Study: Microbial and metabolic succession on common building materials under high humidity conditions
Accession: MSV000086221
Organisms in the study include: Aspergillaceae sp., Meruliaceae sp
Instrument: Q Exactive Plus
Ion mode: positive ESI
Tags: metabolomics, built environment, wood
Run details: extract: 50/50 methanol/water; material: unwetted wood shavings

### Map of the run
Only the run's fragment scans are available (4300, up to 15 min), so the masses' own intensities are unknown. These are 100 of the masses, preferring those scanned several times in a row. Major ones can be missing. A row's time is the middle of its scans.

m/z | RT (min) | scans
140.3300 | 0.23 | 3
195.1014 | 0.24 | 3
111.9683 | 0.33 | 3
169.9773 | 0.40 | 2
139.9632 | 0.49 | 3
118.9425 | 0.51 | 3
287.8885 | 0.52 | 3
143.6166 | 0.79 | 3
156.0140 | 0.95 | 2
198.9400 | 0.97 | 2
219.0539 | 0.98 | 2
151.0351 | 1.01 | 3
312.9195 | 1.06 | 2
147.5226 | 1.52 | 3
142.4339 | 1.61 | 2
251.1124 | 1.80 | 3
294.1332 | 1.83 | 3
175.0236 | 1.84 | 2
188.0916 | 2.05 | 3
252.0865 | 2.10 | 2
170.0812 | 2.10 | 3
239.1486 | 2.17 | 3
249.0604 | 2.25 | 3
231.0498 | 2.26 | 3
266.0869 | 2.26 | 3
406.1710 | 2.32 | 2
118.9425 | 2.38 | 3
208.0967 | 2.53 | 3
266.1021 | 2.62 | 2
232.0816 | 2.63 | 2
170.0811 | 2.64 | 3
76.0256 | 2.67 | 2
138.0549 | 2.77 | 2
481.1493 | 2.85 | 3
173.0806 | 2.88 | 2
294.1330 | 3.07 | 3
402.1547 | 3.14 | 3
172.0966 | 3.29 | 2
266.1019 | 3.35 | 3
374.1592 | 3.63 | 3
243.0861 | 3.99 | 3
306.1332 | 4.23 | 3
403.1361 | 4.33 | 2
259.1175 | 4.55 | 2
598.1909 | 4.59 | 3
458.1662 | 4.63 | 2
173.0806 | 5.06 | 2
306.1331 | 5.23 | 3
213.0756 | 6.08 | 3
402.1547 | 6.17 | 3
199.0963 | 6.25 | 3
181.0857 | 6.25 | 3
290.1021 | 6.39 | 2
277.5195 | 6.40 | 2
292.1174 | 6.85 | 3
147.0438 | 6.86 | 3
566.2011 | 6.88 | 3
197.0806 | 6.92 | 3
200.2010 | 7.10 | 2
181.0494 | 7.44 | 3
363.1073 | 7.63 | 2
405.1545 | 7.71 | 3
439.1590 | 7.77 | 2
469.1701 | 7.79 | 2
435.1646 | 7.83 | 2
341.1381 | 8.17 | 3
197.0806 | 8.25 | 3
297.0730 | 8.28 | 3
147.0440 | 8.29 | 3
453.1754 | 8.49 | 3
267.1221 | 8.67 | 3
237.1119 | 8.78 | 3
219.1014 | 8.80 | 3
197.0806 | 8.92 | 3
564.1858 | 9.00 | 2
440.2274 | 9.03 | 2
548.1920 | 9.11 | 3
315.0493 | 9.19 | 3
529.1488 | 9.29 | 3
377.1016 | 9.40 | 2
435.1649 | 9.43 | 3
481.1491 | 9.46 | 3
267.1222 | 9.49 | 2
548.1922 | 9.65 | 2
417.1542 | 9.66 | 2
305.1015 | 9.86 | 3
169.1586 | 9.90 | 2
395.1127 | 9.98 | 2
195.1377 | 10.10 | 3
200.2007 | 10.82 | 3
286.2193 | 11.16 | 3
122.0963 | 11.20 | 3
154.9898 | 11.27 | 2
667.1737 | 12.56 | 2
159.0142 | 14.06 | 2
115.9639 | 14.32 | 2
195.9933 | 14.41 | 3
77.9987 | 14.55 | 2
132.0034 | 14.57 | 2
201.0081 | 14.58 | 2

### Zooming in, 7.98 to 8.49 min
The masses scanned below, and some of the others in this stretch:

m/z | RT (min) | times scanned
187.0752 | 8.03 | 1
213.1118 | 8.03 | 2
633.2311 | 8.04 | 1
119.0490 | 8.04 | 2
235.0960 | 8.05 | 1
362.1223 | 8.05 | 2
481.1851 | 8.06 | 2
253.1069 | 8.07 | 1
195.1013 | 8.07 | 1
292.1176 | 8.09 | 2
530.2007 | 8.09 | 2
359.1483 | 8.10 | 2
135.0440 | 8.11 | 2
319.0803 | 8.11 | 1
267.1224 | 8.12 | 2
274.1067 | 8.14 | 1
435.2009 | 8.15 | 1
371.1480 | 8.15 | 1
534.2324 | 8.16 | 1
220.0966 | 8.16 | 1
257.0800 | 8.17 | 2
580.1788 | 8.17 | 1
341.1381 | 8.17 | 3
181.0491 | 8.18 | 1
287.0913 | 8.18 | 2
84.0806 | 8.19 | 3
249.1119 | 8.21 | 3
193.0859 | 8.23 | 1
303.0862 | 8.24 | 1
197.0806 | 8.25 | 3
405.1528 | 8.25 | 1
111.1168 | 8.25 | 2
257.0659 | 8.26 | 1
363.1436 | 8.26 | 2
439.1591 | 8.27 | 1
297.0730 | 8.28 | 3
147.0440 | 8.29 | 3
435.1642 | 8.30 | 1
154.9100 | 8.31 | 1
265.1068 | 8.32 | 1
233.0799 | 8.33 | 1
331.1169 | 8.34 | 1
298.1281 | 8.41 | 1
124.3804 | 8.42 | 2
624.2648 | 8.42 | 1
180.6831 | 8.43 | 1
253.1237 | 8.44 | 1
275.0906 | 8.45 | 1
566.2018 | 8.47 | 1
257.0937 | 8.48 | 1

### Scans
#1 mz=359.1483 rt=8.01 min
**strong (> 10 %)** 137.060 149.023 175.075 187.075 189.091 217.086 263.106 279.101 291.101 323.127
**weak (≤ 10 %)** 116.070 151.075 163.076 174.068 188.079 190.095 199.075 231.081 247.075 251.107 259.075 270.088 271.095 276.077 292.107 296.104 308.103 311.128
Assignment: Level 3: C20H22O6 | [M+H]+ | pinoresinol or isomer | COc1cc(C2OCC3C(c4ccc(O)c(OC)c4)OCC23)ccc1O.
Annotated peaks:
323.127 = C20H19O4+
311.128 = C19H19O4+
291.101 = C19H15O3+
279.101 = C18H15O3+
263.106 = C18H15O2+
259.075 = C18H11O2+
251.107 = C17H15O2+
247.075 = C17H11O2+
231.081 = C17H11O+
217.086 = C13H13O3+
199.075 = C13H11O2+
189.091 = C12H13O2+
187.075 = C12H11O2+
175.075 = C11H11O2+
151.075 = C9H11O2+
137.060 = C8H9O2+

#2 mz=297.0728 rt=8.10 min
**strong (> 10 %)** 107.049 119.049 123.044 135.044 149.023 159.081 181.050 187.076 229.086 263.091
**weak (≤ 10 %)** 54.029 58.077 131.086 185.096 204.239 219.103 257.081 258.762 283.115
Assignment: Best ion formula, uncertain: C15H14NaO5+.
Annotated peaks:
257.081 = C15H13O4+
229.086 = C14H13O3+
187.076 = C12H11O2+
185.096 = C13H13O+
181.050 = C9H9O4+
159.081 = C11H11O+
149.023 = C8H5O3+
135.044 = C8H7O2+
123.044 = C7H7O2+
119.049 = C8H7O+
107.049 = C7H7O+

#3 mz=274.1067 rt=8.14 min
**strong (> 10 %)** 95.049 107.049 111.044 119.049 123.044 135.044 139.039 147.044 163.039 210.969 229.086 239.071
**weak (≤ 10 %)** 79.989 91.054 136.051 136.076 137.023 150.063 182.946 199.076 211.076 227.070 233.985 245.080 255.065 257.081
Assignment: Best ion formula, uncertain: C15H16NO4+.
Annotated peaks:
239.071 = C15H11O3+
229.086 = C14H13O3+
227.070 = C14H11O3+
199.076 = C13H11O2+
163.039 = C9H7O3+
147.044 = C9H7O2+
139.039 = C7H7O3+
137.023 = C7H5O3+
135.044 = C8H7O2+
123.044 = C7H7O2+
119.049 = C8H7O+
111.044 = C6H7O2+
107.049 = C7H7O+
95.049 = C6H7O+

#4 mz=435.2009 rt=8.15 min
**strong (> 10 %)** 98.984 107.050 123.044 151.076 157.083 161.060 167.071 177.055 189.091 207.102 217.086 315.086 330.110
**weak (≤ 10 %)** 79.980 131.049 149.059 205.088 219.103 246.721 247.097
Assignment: Best ion formula, uncertain: C23H31O8+.
Annotated peaks:
330.110 = C18H18O6+•
247.097 = C14H15O4+
217.086 = C13H13O3+
207.102 = C12H15O3+
189.091 = C12H13O2+
177.055 = C10H9O3+
161.060 = C10H9O2+
151.076 = C9H11O2+
149.059 = C9H9O2+
131.049 = C9H7O+
123.044 = C7H7O2+
107.050 = C7H7O+

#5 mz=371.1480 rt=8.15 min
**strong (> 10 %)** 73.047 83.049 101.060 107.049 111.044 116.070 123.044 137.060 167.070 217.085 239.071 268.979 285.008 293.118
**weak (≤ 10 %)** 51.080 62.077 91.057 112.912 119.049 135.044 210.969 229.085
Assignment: Best ion formula, uncertain: C21H23O6+.
Annotated peaks:
239.071 = C15H11O3+
217.085 = C13H13O3+
167.070 = C9H11O3+
137.060 = C8H9O2+
135.044 = C8H7O2+
123.044 = C7H7O2+
119.049 = C8H7O+
111.044 = C6H7O2+
107.049 = C7H7O+
101.060 = C5H9O2+
83.049 = C5H7O+

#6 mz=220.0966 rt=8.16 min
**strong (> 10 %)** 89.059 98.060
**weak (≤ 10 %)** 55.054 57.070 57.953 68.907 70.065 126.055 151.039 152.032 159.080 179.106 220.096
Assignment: The ion is C12H14NO3+.
Annotated peaks:
220.096 = C12H14NO3+ precursor
159.080 = C11H11O+
151.039 = C8H7O3+
126.055 = C6H8NO2+
98.060 = C5H8NO+
70.065 = C4H8N+
57.070 = C4H9+
55.054 = C4H7+

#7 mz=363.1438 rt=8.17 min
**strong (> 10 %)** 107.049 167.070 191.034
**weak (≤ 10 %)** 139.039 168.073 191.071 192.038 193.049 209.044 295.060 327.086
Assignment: C19H23O7+; most likely C19H22O7 as [M+H]+. No structure assigned.
Annotated peaks:
191.034 = C10H7O4+
167.070 = C9H11O3+
107.049 = C7H7O+

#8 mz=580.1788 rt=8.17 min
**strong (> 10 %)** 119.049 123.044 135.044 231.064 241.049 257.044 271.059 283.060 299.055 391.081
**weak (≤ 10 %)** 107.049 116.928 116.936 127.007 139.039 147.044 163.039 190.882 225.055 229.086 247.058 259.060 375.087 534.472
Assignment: By mass alone: 139.039 C7H7O3+, 123.044 C7H7O2+, 107.049 C7H7O+. Tentative formulas, best first: C28H31NNaO11+ 0.33. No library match.

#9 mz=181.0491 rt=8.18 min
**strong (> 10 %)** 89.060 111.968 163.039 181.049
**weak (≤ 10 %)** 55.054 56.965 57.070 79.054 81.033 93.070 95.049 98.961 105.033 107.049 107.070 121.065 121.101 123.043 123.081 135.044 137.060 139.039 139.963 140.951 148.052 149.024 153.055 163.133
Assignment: The ion is C9H9O4+.
Annotated peaks:
181.049 = C9H9O4+ precursor
163.039 = C9H7O3+
153.055 = C8H9O3+
149.024 = C8H5O3+
139.039 = C7H7O3+
137.060 = C8H9O2+
135.044 = C8H7O2+
123.043 = C7H7O2+
107.049 = C7H7O+
105.033 = C7H5O+
95.049 = C6H7O+
93.070 = C7H9+
81.033 = C5H5O+
79.054 = C6H7+

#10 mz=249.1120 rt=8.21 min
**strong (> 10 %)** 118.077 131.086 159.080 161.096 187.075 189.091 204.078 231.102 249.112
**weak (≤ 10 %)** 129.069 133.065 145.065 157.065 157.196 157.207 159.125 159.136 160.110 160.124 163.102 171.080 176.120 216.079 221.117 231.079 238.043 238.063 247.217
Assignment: The ion is C14H17O4+.
Annotated peaks:
249.112 = C14H17O4+ precursor
231.102 = C14H15O3+
204.078 = C12H12O3+•
189.091 = C12H13O2+
187.075 = C12H11O2+
171.080 = C12H11O+
161.096 = C11H13O+
159.080 = C11H11O+
157.065 = C11H9O+
131.086 = C10H11+
129.069 = C10H9+
118.077 = C9H10+•

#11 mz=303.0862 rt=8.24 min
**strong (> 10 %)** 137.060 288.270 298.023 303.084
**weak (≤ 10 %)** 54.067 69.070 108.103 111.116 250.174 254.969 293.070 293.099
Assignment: The ion is C16H15O6+. This scan alone may not settle the call.

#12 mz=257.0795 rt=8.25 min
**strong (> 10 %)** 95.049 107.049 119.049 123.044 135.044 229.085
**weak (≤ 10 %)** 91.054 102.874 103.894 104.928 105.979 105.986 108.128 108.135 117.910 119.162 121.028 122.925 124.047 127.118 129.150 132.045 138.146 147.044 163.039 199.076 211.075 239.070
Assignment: C15H13O4+; most likely C15H12O4 as [M+H]+. No structure assigned.
Annotated peaks:
239.070 = C15H11O3+
229.085 = C14H13O3+
211.075 = C14H11O2+
199.076 = C13H11O2+
147.044 = C9H7O2+
135.044 = C8H7O2+
123.044 = C7H7O2+
121.028 = C7H5O2+
119.049 = C8H7O+
107.049 = C7H7O+
95.049 = C6H7O+
91.054 = C7H7+

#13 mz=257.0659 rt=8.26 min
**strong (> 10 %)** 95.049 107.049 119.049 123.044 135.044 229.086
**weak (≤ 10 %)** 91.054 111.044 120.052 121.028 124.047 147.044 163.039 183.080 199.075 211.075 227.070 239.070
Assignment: Best ion formula, uncertain: C11H13O7+.
Annotated peaks:
163.039 = C9H7O3+
147.044 = C9H7O2+
135.044 = C8H7O2+
123.044 = C7H7O2+
119.049 = C8H7O+
107.049 = C7H7O+
95.049 = C6H7O+
91.054 = C7H7+

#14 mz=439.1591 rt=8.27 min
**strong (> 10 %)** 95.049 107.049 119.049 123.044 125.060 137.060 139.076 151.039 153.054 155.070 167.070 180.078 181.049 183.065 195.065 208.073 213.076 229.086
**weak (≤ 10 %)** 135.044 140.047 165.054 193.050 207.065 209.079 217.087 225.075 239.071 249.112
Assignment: Best ion formula, uncertain: C21H27O10+.
Annotated peaks:
249.112 = C14H17O4+
239.071 = C15H11O3+
229.086 = C14H13O3+
225.075 = C11H13O5+
213.076 = C10H13O5+
208.073 = C11H12O4+•
207.065 = C11H11O4+
195.065 = C10H11O4+
193.050 = C10H9O4+
183.065 = C9H11O4+
181.049 = C9H9O4+
180.078 = C10H12O3+•
167.070 = C9H11O3+
165.054 = C9H9O3+
155.070 = C8H11O3+
153.054 = C8H9O3+
151.039 = C8H7O3+
139.076 = C8H11O2+
137.060 = C8H9O2+
135.044 = C8H7O2+
125.060 = C7H9O2+
123.044 = C7H7O2+
119.049 = C8H7O+
107.049 = C7H7O+
95.049 = C6H7O+

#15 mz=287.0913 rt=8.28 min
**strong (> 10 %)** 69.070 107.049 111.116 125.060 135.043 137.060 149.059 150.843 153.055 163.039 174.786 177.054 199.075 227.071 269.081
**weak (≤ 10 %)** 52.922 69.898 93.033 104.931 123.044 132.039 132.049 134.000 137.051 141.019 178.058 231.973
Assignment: C16H15O5+; most likely C16H14O5 as [M+H]+. No structure assigned.
Annotated peaks:
269.081 = C16H13O4+
227.071 = C14H11O3+
199.075 = C13H11O2+
177.054 = C10H9O3+
163.039 = C9H7O3+
153.055 = C8H9O3+
149.059 = C9H9O2+
137.060 = C8H9O2+
135.043 = C8H7O2+
125.060 = C7H9O2+
123.044 = C7H7O2+
107.049 = C7H7O+
93.033 = C6H5O+
69.070 = C5H9+

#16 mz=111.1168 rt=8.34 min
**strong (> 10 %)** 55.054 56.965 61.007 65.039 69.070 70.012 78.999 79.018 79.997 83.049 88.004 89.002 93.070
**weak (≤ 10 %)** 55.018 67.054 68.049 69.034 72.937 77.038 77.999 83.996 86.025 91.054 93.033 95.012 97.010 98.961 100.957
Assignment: Best ion formula, uncertain: C8H15+. Possibly formed in the source. Much of the strong signal is not assigned to this ion.

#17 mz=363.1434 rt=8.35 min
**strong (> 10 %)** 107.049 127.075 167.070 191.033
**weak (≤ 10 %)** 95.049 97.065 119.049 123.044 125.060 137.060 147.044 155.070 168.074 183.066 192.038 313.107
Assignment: The ion is C19H23O7+.
Annotated peaks:
313.107 = C18H17O5+
191.033 = C10H7O4+
167.070 = C9H11O3+
155.070 = C8H11O3+
147.044 = C9H7O2+
137.060 = C8H9O2+
127.075 = C7H11O2+
123.044 = C7H7O2+
107.049 = C7H7O+
97.065 = C6H9O+
95.049 = C6H7O+

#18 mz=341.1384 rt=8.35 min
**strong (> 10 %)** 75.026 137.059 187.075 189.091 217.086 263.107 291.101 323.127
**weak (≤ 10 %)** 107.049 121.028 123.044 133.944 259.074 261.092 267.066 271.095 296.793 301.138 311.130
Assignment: This mass peaks at the same time as that of scan 1, and together they fit one molecule, C20H22O6, as [M+H]+ there and [M+H-H2O]+ here. So this ion is probably C20H21O5+.
Annotated peaks:
323.127 = C20H19O4+
291.101 = C19H15O3+
263.107 = C18H15O2+
259.074 = C18H11O2+
217.086 = C13H13O3+
189.091 = C12H13O2+
187.075 = C12H11O2+
137.059 = C8H9O2+
123.044 = C7H7O2+
121.028 = C7H5O2+
107.049 = C7H7O+

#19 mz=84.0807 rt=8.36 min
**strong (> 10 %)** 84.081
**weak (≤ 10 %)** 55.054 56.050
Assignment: C5H10N+; most likely C5H9N as [M+H]+. No structure assigned.
Structure candidates for C5H9N [M+H]+, most likely first:
1,2,3,6-Tetrahydropyridine, C1=CCNCC1: 0.14
2-methyl-1-pyrroline, CC1=NCCC1: 0.03
something else: 0.83
Annotated peaks:
84.081 = C5H10N+ precursor
56.050 = C3H6N+
55.054 = C4H7+

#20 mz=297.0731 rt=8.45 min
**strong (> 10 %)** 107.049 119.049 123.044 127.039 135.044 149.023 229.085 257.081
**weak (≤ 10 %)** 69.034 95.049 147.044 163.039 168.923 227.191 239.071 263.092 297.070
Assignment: Best ion formula, uncertain: C15H14NaO5+.
Annotated peaks:
297.070 = C15H14NaO5+ precursor
257.081 = C15H13O4+
229.085 = C14H13O3+
149.023 = C8H5O3+
147.044 = C9H7O2+
135.044 = C8H7O2+
127.039 = C6H7O3+
123.044 = C7H7O2+
119.049 = C8H7O+
107.049 = C7H7O+
69.034 = C4H5O+

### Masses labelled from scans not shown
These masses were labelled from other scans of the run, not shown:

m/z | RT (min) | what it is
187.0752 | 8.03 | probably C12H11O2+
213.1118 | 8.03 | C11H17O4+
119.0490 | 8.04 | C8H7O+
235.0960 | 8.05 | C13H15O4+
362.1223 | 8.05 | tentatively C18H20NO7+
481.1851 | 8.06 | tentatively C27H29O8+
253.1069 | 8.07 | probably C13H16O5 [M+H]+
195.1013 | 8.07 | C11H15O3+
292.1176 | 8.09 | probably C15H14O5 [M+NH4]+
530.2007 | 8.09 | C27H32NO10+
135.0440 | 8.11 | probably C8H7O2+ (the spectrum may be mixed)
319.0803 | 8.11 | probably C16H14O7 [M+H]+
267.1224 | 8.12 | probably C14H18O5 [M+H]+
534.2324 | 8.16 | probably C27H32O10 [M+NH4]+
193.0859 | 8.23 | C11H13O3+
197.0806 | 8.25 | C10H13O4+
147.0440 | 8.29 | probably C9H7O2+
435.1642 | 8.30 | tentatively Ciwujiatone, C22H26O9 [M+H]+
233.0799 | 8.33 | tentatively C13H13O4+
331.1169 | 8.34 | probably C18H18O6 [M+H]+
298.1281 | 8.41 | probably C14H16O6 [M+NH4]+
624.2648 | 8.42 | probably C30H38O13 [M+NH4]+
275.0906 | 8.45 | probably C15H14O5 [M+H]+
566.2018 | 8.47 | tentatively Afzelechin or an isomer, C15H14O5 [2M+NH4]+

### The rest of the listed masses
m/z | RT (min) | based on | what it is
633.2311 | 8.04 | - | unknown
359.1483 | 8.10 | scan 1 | tentatively pinoresinol or an isomer, C20H22O6 [M+H]+
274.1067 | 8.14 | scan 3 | tentatively C15H16NO4+
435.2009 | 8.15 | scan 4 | tentatively C23H31O8+
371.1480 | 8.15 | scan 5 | tentatively C21H23O6+
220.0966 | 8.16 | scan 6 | C12H14NO3+
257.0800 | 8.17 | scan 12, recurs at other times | probably C15H12O4 [M+H]+ (perhaps background, or a peak's tail)
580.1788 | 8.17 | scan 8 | unknown
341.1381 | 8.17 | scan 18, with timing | probably [M+H-H2O]+ of the molecule that gives 359.1483 (tentatively pinoresinol or an isomer)
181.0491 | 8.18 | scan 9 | C9H9O4+
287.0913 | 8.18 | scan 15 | probably C16H14O5 [M+H]+
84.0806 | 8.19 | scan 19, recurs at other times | probably C5H9N [M+H]+ (perhaps background, or a peak's tail)
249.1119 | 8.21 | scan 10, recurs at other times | C14H17O4+ (perhaps background, or a peak's tail)
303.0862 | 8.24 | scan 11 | probably C16H15O6+
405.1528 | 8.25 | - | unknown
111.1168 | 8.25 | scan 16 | tentatively C8H15+ (the spectrum may be mixed)
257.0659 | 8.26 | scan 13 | tentatively C11H13O7+
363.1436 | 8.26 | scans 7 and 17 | probably C19H22O7 [M+H]+
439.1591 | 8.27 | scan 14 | tentatively C21H27O10+
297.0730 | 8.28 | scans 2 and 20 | tentatively C15H14NaO5+
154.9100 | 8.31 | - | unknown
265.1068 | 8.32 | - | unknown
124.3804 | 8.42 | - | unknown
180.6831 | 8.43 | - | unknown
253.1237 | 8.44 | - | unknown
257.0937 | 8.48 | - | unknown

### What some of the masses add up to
- At 8.10 min, 2 masses probably come from one molecule, tentatively pinoresinol or an isomer (C20H22O6): 359.1483 [M+H]+ and 341.1381 [M+H-H2O]+.